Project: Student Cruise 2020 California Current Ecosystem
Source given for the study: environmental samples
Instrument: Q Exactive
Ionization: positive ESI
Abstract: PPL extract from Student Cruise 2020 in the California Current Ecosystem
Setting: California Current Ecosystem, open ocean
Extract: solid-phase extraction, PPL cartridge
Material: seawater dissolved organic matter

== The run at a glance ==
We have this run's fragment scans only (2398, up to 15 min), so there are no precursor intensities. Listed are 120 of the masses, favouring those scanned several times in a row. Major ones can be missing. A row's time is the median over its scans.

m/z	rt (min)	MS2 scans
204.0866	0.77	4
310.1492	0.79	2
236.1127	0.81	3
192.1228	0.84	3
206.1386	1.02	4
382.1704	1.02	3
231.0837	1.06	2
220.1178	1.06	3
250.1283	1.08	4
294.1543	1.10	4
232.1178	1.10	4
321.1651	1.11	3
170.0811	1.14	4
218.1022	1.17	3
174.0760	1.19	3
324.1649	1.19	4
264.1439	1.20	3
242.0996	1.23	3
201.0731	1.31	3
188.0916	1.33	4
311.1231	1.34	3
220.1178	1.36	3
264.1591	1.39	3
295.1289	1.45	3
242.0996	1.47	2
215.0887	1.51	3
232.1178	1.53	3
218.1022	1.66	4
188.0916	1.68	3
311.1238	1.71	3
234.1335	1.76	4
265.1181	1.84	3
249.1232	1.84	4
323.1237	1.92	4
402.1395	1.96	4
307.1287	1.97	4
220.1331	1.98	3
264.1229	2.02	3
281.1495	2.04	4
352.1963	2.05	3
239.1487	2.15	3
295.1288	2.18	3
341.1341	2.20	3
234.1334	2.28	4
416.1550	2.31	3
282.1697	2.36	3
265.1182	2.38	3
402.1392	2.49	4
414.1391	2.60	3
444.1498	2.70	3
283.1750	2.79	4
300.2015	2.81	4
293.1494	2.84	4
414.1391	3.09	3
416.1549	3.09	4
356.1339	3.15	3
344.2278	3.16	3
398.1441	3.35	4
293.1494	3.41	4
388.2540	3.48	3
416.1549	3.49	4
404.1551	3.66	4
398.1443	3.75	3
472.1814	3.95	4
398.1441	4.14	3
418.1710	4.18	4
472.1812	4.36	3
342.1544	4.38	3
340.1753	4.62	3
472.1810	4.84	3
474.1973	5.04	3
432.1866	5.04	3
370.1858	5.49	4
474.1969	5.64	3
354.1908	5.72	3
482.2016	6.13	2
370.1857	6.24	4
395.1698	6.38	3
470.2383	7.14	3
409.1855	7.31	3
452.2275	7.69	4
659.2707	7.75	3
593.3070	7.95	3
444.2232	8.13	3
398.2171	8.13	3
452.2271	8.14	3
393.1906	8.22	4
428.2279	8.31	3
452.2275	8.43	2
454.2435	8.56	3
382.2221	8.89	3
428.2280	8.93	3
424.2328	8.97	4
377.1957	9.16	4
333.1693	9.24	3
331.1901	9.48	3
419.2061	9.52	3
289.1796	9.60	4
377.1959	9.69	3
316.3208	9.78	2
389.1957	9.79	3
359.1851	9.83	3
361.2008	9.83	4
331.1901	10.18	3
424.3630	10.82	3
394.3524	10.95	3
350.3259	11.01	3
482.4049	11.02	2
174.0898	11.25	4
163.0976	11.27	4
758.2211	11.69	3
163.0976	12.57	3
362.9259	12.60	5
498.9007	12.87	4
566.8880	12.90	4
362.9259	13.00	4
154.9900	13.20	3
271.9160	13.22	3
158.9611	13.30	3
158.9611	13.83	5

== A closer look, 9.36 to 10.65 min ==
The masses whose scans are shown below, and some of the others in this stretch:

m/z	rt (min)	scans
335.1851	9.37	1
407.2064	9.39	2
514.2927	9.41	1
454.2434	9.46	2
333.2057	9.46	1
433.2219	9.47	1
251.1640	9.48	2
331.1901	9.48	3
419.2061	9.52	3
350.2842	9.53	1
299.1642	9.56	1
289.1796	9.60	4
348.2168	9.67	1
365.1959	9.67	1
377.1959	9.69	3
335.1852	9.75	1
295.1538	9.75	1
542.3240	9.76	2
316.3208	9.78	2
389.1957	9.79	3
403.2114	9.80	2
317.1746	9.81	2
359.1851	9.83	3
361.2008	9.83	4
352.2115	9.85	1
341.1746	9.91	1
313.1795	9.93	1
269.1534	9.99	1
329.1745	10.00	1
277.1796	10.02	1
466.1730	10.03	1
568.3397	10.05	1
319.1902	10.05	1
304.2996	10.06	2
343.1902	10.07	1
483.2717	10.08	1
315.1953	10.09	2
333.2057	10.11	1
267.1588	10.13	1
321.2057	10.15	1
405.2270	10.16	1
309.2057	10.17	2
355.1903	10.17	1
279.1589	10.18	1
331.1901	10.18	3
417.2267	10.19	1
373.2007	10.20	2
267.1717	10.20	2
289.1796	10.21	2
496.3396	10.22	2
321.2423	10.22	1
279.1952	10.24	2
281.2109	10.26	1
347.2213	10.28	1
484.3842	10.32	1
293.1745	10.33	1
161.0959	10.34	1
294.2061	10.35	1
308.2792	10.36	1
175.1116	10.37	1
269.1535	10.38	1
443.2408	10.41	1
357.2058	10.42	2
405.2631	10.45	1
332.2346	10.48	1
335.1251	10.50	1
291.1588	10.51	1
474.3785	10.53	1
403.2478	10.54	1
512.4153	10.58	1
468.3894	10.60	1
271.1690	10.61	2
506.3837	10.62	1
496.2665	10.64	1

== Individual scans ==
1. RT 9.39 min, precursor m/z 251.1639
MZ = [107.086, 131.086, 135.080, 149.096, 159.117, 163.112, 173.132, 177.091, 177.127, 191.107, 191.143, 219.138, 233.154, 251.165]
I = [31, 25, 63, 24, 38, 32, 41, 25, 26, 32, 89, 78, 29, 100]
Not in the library, but it fragments like a known compound (CC(C(=O)O)=C1CCC2(C)CCC(=O)C(C)C2C1=O) offset by -13.9793 = +H2 -O. Ion C15H23O3+, neutral C15H22O3. Suggests a carbonyl reduced to CH2. Treat the relationship as a lead only.
Fragment ions:
251.165 = precursor
233.154 = C15H21O2+
219.138 = C14H19O2+
191.143 = C13H19O+
191.107 = C12H15O2+
177.127 = C12H17O+
177.091 = C11H13O2+
173.132 = C13H17+
163.112 = C11H15O+
159.117 = C12H15+
149.096 = C10H13O+
135.080 = C9H11O+
131.086 = C10H11+
107.086 = C8H11+

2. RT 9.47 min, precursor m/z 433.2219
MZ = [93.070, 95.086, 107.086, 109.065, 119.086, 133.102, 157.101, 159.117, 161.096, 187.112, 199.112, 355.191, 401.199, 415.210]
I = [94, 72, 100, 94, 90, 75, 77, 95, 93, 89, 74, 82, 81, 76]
C24H33O7+; most likely C24H32O7 as [M+H]+. No structure assigned.
Fragment ions:
355.191 = C22H27O4+
199.112 = C14H15O+
187.112 = C13H15O+
161.096 = C11H13O+
159.117 = C12H15+
157.101 = C12H13+
133.102 = C10H13+
119.086 = C9H11+
109.065 = C7H9O+
107.086 = C8H11+
95.086 = C7H11+
93.070 = C7H9+

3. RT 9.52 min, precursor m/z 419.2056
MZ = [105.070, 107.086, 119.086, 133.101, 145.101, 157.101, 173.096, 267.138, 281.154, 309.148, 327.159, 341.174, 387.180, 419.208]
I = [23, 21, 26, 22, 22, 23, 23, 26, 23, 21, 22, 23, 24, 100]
Ion formula C23H31O7+; adduct and structure open.
Fragment ions:
419.208 = precursor
309.148 = C20H21O3+
281.154 = C19H21O2+
267.138 = C18H19O2+
173.096 = C12H13O+
157.101 = C12H13+
145.101 = C11H13+
133.101 = C10H13+
119.086 = C9H11+
107.086 = C8H11+
105.070 = C8H9+

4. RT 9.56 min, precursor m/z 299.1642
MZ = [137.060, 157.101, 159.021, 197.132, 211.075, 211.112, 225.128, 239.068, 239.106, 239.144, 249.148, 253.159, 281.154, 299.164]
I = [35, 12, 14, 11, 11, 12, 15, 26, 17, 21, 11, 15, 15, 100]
Ion formula C19H23O3+; adduct and structure open.
Fragment ions:
299.164 = precursor
281.154 = C19H21O2+
253.159 = C18H21O+
239.144 = C17H19O+
225.128 = C16H17O+
211.112 = C15H15O+
197.132 = C15H17+
157.101 = C12H13+
137.060 = C8H9O2+

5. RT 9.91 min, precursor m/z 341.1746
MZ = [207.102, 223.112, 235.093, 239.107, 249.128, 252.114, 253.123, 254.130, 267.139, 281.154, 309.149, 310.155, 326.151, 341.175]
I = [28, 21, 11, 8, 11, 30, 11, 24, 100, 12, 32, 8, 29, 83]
Ion formula C21H25O4+; adduct and structure open.
Fragment ions:
341.175 = precursor
326.151 = C20H22O4+•
309.149 = C20H21O3+
281.154 = C19H21O2+
267.139 = C18H19O2+
254.130 = C17H18O2+•
253.123 = C17H17O2+
252.114 = C17H16O2+•
249.128 = C18H17O+
239.107 = C16H15O2+
223.112 = C16H15O+
207.102 = C12H15O3+

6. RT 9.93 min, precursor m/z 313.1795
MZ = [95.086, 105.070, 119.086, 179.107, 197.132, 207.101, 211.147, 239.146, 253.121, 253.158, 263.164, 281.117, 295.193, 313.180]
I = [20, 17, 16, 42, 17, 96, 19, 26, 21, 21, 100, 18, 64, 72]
Ion formula C20H25O3+; adduct and structure open.
Fragment ions:
313.180 = precursor
263.164 = C16H23O3+
253.158 = C18H21O+
207.101 = C12H15O3+
197.132 = C15H17+
179.107 = C11H15O2+
119.086 = C9H11+
105.070 = C8H9+
95.086 = C7H11+

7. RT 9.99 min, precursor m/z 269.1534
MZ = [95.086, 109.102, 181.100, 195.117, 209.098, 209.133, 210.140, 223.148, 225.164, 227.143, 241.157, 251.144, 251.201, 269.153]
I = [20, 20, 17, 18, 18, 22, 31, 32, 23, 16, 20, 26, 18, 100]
Ion formula C18H21O2+; adduct and structure open.
Fragment ions:
269.153 = precursor
251.144 = C18H19O+
227.143 = C16H19O+
225.164 = C17H21+
223.148 = C17H19+
210.140 = C16H18+•
209.133 = C16H17+
195.117 = C15H15+
109.102 = C8H13+
95.086 = C7H11+

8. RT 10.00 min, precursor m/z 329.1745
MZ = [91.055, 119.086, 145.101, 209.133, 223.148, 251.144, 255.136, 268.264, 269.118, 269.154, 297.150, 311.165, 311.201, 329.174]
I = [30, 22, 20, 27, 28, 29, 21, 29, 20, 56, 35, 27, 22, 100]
Ion formula C20H25O4+; adduct and structure open.
Fragment ions:
329.174 = precursor
311.165 = C20H23O3+
297.150 = C19H21O3+
269.154 = C18H21O2+
269.118 = C17H17O3+
251.144 = C18H19O+
223.148 = C17H19+
209.133 = C16H17+
145.101 = C11H13+
119.086 = C9H11+
91.055 = C7H7+

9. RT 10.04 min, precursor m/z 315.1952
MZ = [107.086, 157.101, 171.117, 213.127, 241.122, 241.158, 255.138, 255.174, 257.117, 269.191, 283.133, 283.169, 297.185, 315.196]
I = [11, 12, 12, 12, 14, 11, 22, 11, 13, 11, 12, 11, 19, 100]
Ion formula C20H27O3+; adduct and structure open.
Fragment ions:
315.196 = precursor
297.185 = C20H25O2+
283.169 = C19H23O2+
269.191 = C19H25O+
257.117 = C16H17O3+
255.138 = C17H19O2+
241.158 = C17H21O+
241.122 = C16H17O2+
213.127 = C15H17O+
171.117 = C13H15+
157.101 = C12H13+
107.086 = C8H11+

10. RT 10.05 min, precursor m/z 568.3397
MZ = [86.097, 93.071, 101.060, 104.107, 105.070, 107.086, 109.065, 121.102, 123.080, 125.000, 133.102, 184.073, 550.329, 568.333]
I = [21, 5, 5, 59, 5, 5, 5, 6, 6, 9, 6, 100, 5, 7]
Lipid: LPC 22:6 (C30H50NO7P, [M+H]+).
Fragment ions:
550.329 = C30H49NO6P+
184.073 = C5H15NO4P+
133.102 = C10H13+
125.000 = C2H6O4P+
123.080 = C8H11O+
121.102 = C9H13+
109.065 = C7H9O+
107.086 = C8H11+
105.070 = C8H9+
104.107 = C5H14NO+
101.060 = C5H9O2+
93.071 = C7H9+
86.097 = C5H12N+

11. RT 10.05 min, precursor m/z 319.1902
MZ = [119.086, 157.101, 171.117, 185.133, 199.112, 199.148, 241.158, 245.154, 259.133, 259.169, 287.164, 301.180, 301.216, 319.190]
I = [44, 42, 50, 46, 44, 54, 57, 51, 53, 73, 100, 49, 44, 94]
Ion formula C19H27O4+; adduct and structure open. Possibly formed in the source.
Fragment ions:
319.190 = precursor
301.180 = C19H25O3+
287.164 = C18H23O3+
259.169 = C17H23O2+
245.154 = C16H21O2+
241.158 = C17H21O+
199.148 = C15H19+
199.112 = C14H15O+
185.133 = C14H17+
171.117 = C13H15+
157.101 = C12H13+
119.086 = C9H11+

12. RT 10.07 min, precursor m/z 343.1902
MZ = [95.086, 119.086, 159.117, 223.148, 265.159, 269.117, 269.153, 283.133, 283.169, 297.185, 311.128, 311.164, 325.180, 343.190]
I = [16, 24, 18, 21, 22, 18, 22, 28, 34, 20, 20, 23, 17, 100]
Ion formula C21H27O4+; adduct and structure open.
Fragment ions:
343.190 = precursor
325.180 = C21H25O3+
311.164 = C20H23O3+
297.185 = C20H25O2+
283.169 = C19H23O2+
283.133 = C18H19O3+
269.153 = C18H21O2+
269.117 = C17H17O3+
265.159 = C19H21O+
223.148 = C17H19+
159.117 = C12H15+
119.086 = C9H11+
95.086 = C7H11+

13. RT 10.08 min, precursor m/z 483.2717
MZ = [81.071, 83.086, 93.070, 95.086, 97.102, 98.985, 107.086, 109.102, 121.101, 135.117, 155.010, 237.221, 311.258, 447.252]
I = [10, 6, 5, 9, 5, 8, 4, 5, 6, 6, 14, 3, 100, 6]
C22H44O9P+; most likely C22H43O9P as [M+H]+. No structure assigned.
Fragment ions:
447.252 = C22H40O7P+
311.258 = C19H35O3+
155.010 = C3H8O5P+
135.117 = C10H15+
121.101 = C9H13+
109.102 = C8H13+
98.985 = H4O4P+
97.102 = C7H13+
95.086 = C7H11+
93.070 = C7H9+
83.086 = C6H11+
81.071 = C6H9+

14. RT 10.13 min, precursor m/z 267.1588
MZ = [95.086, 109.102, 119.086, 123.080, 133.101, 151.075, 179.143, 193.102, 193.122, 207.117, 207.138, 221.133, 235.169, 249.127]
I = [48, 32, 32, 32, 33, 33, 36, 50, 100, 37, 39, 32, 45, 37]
Ion formula C15H23O4+; adduct and structure open.
Fragment ions:
207.138 = C13H19O2+
193.122 = C12H17O2+
179.143 = C12H19O+
151.075 = C9H11O2+
133.101 = C10H13+
123.080 = C8H11O+
119.086 = C9H11+
109.102 = C8H13+
95.086 = C7H11+

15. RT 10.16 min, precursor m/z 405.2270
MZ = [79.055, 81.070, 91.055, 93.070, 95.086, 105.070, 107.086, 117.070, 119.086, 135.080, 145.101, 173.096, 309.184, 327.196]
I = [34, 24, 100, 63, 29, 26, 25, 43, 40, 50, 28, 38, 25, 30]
C23H33O6+; most likely C23H32O6 as [M+H]+. No structure assigned.
Fragment ions:
327.196 = C21H27O3+
173.096 = C12H13O+
145.101 = C11H13+
135.080 = C9H11O+
119.086 = C9H11+
117.070 = C9H9+
107.086 = C8H11+
105.070 = C8H9+
95.086 = C7H11+
93.070 = C7H9+
91.055 = C7H7+
81.070 = C6H9+
79.055 = C6H7+

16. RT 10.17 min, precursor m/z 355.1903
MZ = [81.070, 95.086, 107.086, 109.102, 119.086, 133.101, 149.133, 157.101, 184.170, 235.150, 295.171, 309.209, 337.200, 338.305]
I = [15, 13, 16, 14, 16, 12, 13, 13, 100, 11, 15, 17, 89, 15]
Tentative composition C22H27O4+.

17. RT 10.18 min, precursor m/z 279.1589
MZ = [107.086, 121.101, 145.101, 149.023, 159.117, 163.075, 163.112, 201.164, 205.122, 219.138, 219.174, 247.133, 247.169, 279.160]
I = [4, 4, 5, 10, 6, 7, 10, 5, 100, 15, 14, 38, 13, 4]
C16H23O4+; most likely C16H22O4 as [M+H]+. No structure assigned.
Fragment ions:
279.160 = precursor
247.133 = C15H19O3+
219.138 = C14H19O2+
205.122 = C13H17O2+
201.164 = C15H21+
163.112 = C11H15O+
163.075 = C10H11O2+
159.117 = C12H15+
149.023 = C8H5O3+
145.101 = C11H13+
107.086 = C8H11+

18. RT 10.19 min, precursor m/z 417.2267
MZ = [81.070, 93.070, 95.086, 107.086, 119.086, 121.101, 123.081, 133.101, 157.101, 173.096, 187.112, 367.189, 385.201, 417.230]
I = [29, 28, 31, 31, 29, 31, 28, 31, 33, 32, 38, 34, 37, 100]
Ion formula C24H33O6+; adduct and structure open.
Fragment ions:
417.230 = precursor
385.201 = C23H29O5+
187.112 = C13H15O+
173.096 = C12H13O+
157.101 = C12H13+
133.101 = C10H13+
123.081 = C8H11O+
121.101 = C9H13+
119.086 = C9H11+
107.086 = C8H11+
95.086 = C7H11+
93.070 = C7H9+
81.070 = C6H9+

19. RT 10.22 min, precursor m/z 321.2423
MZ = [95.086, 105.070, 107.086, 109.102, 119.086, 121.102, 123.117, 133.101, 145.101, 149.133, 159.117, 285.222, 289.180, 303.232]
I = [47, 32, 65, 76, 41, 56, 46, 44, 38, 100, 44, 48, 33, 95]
Ion formula C20H33O3+; adduct and structure open. Likely class: Prenol lipids.
Fragment ions:
303.232 = C20H31O2+
285.222 = C20H29O+
159.117 = C12H15+
149.133 = C11H17+
145.101 = C11H13+
133.101 = C10H13+
123.117 = C9H15+
121.102 = C9H13+
119.086 = C9H11+
109.102 = C8H13+
107.086 = C8H11+
105.070 = C8H9+
95.086 = C7H11+

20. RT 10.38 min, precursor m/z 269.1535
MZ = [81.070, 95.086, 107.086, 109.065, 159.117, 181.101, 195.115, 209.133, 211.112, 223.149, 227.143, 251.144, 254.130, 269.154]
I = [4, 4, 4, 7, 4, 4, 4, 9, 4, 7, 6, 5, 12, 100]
Ion formula C18H21O2+; adduct and structure open.
Fragment ions:
269.154 = precursor
254.130 = C17H18O2+•
251.144 = C18H19O+
227.143 = C16H19O+
223.149 = C17H19+
211.112 = C15H15O+
209.133 = C16H17+
181.101 = C14H13+
159.117 = C12H15+
109.065 = C7H9O+
107.086 = C8H11+
95.086 = C7H11+
81.070 = C6H9+

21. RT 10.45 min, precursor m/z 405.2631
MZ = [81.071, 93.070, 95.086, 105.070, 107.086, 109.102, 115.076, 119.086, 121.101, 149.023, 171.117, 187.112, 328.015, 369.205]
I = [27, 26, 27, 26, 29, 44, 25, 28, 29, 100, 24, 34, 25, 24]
C24H37O5+; most likely C24H36O5 as [M+H]+. No structure assigned.
Fragment ions:
187.112 = C13H15O+
171.117 = C13H15+
149.023 = C8H5O3+
121.101 = C9H13+
119.086 = C9H11+
115.076 = C6H11O2+
109.102 = C8H13+
107.086 = C8H11+
105.070 = C8H9+
95.086 = C7H11+
93.070 = C7H9+
81.071 = C6H9+

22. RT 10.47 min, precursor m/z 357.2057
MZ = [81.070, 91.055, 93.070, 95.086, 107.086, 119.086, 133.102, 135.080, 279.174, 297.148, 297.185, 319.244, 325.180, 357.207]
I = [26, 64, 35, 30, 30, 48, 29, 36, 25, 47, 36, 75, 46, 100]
Ion formula C22H29O4+; adduct and structure open.
Fragment ions:
357.207 = precursor
325.180 = C21H25O3+
297.185 = C20H25O2+
297.148 = C19H21O3+
279.174 = C20H23O+
135.080 = C9H11O+
133.102 = C10H13+
119.086 = C9H11+
107.086 = C8H11+
95.086 = C7H11+
93.070 = C7H9+
91.055 = C7H7+
81.070 = C6H9+

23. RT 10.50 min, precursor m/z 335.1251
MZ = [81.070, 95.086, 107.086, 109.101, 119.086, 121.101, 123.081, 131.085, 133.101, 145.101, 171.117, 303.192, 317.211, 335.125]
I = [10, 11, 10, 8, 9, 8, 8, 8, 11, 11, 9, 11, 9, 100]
[M+Na]+ of C19H20O4; a weak lead is Benzyl butyl phthalate, CCCCOC(=O)c1ccccc1C(=O)OCc1ccccc1 or something close to it. Another ion of the same compound would help confirm this.
Fragment ions:
335.125 = precursor
171.117 = C13H15+
145.101 = C11H13+
133.101 = C10H13+
131.085 = C10H11+
123.081 = C8H11O+
121.101 = C9H13+
119.086 = C9H11+
109.101 = C8H13+
107.086 = C8H11+
95.086 = C7H11+
81.070 = C6H9+

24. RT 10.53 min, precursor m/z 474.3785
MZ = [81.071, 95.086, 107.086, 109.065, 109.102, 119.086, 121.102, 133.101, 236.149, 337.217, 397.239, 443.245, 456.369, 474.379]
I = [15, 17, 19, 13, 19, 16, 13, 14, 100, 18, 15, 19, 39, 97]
Lipid: LDGTS 16:0 (C26H51NO6, [M+H]+).
Fragment ions:
474.379 = precursor
456.369 = C26H50NO5+
236.149 = C10H22NO5+
133.101 = C10H13+
121.102 = C9H13+
119.086 = C9H11+
109.102 = C8H13+
109.065 = C7H9O+
107.086 = C8H11+
95.086 = C7H11+
81.071 = C6H9+

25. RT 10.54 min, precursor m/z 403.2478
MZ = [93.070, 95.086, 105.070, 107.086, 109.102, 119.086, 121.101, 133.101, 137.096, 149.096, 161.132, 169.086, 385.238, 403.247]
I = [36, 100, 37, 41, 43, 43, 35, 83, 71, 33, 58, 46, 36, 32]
Ion formula C24H35O5+; adduct and structure open.
Fragment ions:
403.247 = precursor
385.238 = C24H33O4+
169.086 = C9H13O3+
161.132 = C12H17+
149.096 = C10H13O+
137.096 = C9H13O+
133.101 = C10H13+
121.101 = C9H13+
119.086 = C9H11+
109.102 = C8H13+
107.086 = C8H11+
105.070 = C8H9+
95.086 = C7H11+
93.070 = C7H9+

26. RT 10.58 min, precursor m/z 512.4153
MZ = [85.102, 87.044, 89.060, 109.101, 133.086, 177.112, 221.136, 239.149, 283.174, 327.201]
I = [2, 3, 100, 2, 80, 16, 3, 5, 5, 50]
C26H58NO8+; most likely C26H54O8 as [M+NH4]+. No structure assigned.
Fragment ions:
327.201 = C14H31O8+
239.149 = C10H23O6+
177.112 = C8H17O4+
133.086 = C6H13O3+
89.060 = C4H9O2+

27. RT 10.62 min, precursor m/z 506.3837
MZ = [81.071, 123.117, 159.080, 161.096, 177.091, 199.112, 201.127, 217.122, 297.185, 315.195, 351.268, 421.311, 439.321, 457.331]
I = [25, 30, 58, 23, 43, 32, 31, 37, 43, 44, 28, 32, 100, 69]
C30H52NO5+; most likely C30H48O5 as [M+NH4]+. No structure assigned.
Fragment ions:
439.321 = C29H43O3+
421.311 = C29H41O2+
217.122 = C14H17O2+
201.127 = C14H17O+
199.112 = C14H15O+
177.091 = C11H13O2+
161.096 = C11H13O+
159.080 = C11H11O+
123.117 = C9H15+
81.071 = C6H9+

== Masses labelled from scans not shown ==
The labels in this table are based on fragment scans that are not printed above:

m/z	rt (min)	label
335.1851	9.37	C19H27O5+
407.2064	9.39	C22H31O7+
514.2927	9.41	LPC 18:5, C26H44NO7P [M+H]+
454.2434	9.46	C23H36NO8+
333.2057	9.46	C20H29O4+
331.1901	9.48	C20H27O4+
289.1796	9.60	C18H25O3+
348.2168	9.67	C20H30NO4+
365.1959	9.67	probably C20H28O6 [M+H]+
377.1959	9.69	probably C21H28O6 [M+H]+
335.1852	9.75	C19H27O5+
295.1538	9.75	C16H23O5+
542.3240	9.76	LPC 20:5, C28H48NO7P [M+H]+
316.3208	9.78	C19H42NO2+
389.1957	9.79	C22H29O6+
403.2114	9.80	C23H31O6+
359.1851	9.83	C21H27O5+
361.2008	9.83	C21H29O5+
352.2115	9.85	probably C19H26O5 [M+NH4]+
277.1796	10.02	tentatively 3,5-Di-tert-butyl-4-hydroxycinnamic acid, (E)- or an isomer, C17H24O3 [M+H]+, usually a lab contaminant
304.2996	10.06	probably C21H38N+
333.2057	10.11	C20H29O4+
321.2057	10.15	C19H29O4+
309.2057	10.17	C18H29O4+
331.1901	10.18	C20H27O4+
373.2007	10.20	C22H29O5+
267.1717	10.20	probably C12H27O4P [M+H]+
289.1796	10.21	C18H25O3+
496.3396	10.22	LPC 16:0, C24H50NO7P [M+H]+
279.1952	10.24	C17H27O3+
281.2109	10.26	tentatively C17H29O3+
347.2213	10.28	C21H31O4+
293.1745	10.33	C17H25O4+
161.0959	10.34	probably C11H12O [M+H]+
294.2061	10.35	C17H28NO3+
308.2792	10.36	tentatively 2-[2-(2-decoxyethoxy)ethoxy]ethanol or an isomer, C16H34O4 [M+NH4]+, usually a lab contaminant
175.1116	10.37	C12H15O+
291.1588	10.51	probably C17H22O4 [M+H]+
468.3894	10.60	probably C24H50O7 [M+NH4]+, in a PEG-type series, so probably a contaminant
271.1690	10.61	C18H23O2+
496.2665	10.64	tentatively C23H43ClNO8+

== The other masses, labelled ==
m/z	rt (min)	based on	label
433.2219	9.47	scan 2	probably C24H32O7 [M+H]+
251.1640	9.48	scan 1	C15H23O3+
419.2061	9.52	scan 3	C23H31O7+
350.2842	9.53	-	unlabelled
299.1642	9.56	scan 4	C19H23O3+
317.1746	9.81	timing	probably [M+H-H2O]+ of the molecule that gives 352.2115 (C19H26O5)
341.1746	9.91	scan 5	C21H25O4+
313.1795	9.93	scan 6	C20H25O3+
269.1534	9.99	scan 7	C18H21O2+
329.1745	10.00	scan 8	C20H25O4+
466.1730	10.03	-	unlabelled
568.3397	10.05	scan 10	LPC 22:6, C30H50NO7P [M+H]+
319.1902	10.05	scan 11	C19H27O4+
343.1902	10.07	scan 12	C21H27O4+
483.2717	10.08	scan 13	probably C22H43O9P [M+H]+
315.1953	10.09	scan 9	C20H27O3+
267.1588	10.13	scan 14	C15H23O4+
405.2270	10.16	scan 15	probably C23H32O6 [M+H]+
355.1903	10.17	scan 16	tentatively C22H27O4+
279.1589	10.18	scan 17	probably C16H22O4 [M+H]+
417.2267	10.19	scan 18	C24H33O6+
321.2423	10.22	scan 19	C20H33O3+
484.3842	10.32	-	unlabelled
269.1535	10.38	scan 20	C18H21O2+
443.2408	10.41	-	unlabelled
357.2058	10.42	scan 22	C22H29O4+
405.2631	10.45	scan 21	probably C24H36O5 [M+H]+
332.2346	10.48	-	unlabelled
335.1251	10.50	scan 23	tentatively Benzyl butyl phthalate or an isomer, C19H20O4 [M+Na]+, usually a lab contaminant
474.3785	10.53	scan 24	LDGTS 16:0, C26H51NO6 [M+H]+
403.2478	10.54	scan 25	C24H35O5+
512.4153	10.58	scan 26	probably C26H54O8 [M+NH4]+, in a PEG-type series, so probably a contaminant
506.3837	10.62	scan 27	probably C30H48O5 [M+NH4]+

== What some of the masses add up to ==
- At 9.85 min, 2 masses probably come from one molecule, C19H26O5: 352.2115 [M+NH4]+ and 317.1746 [M+H-H2O]+.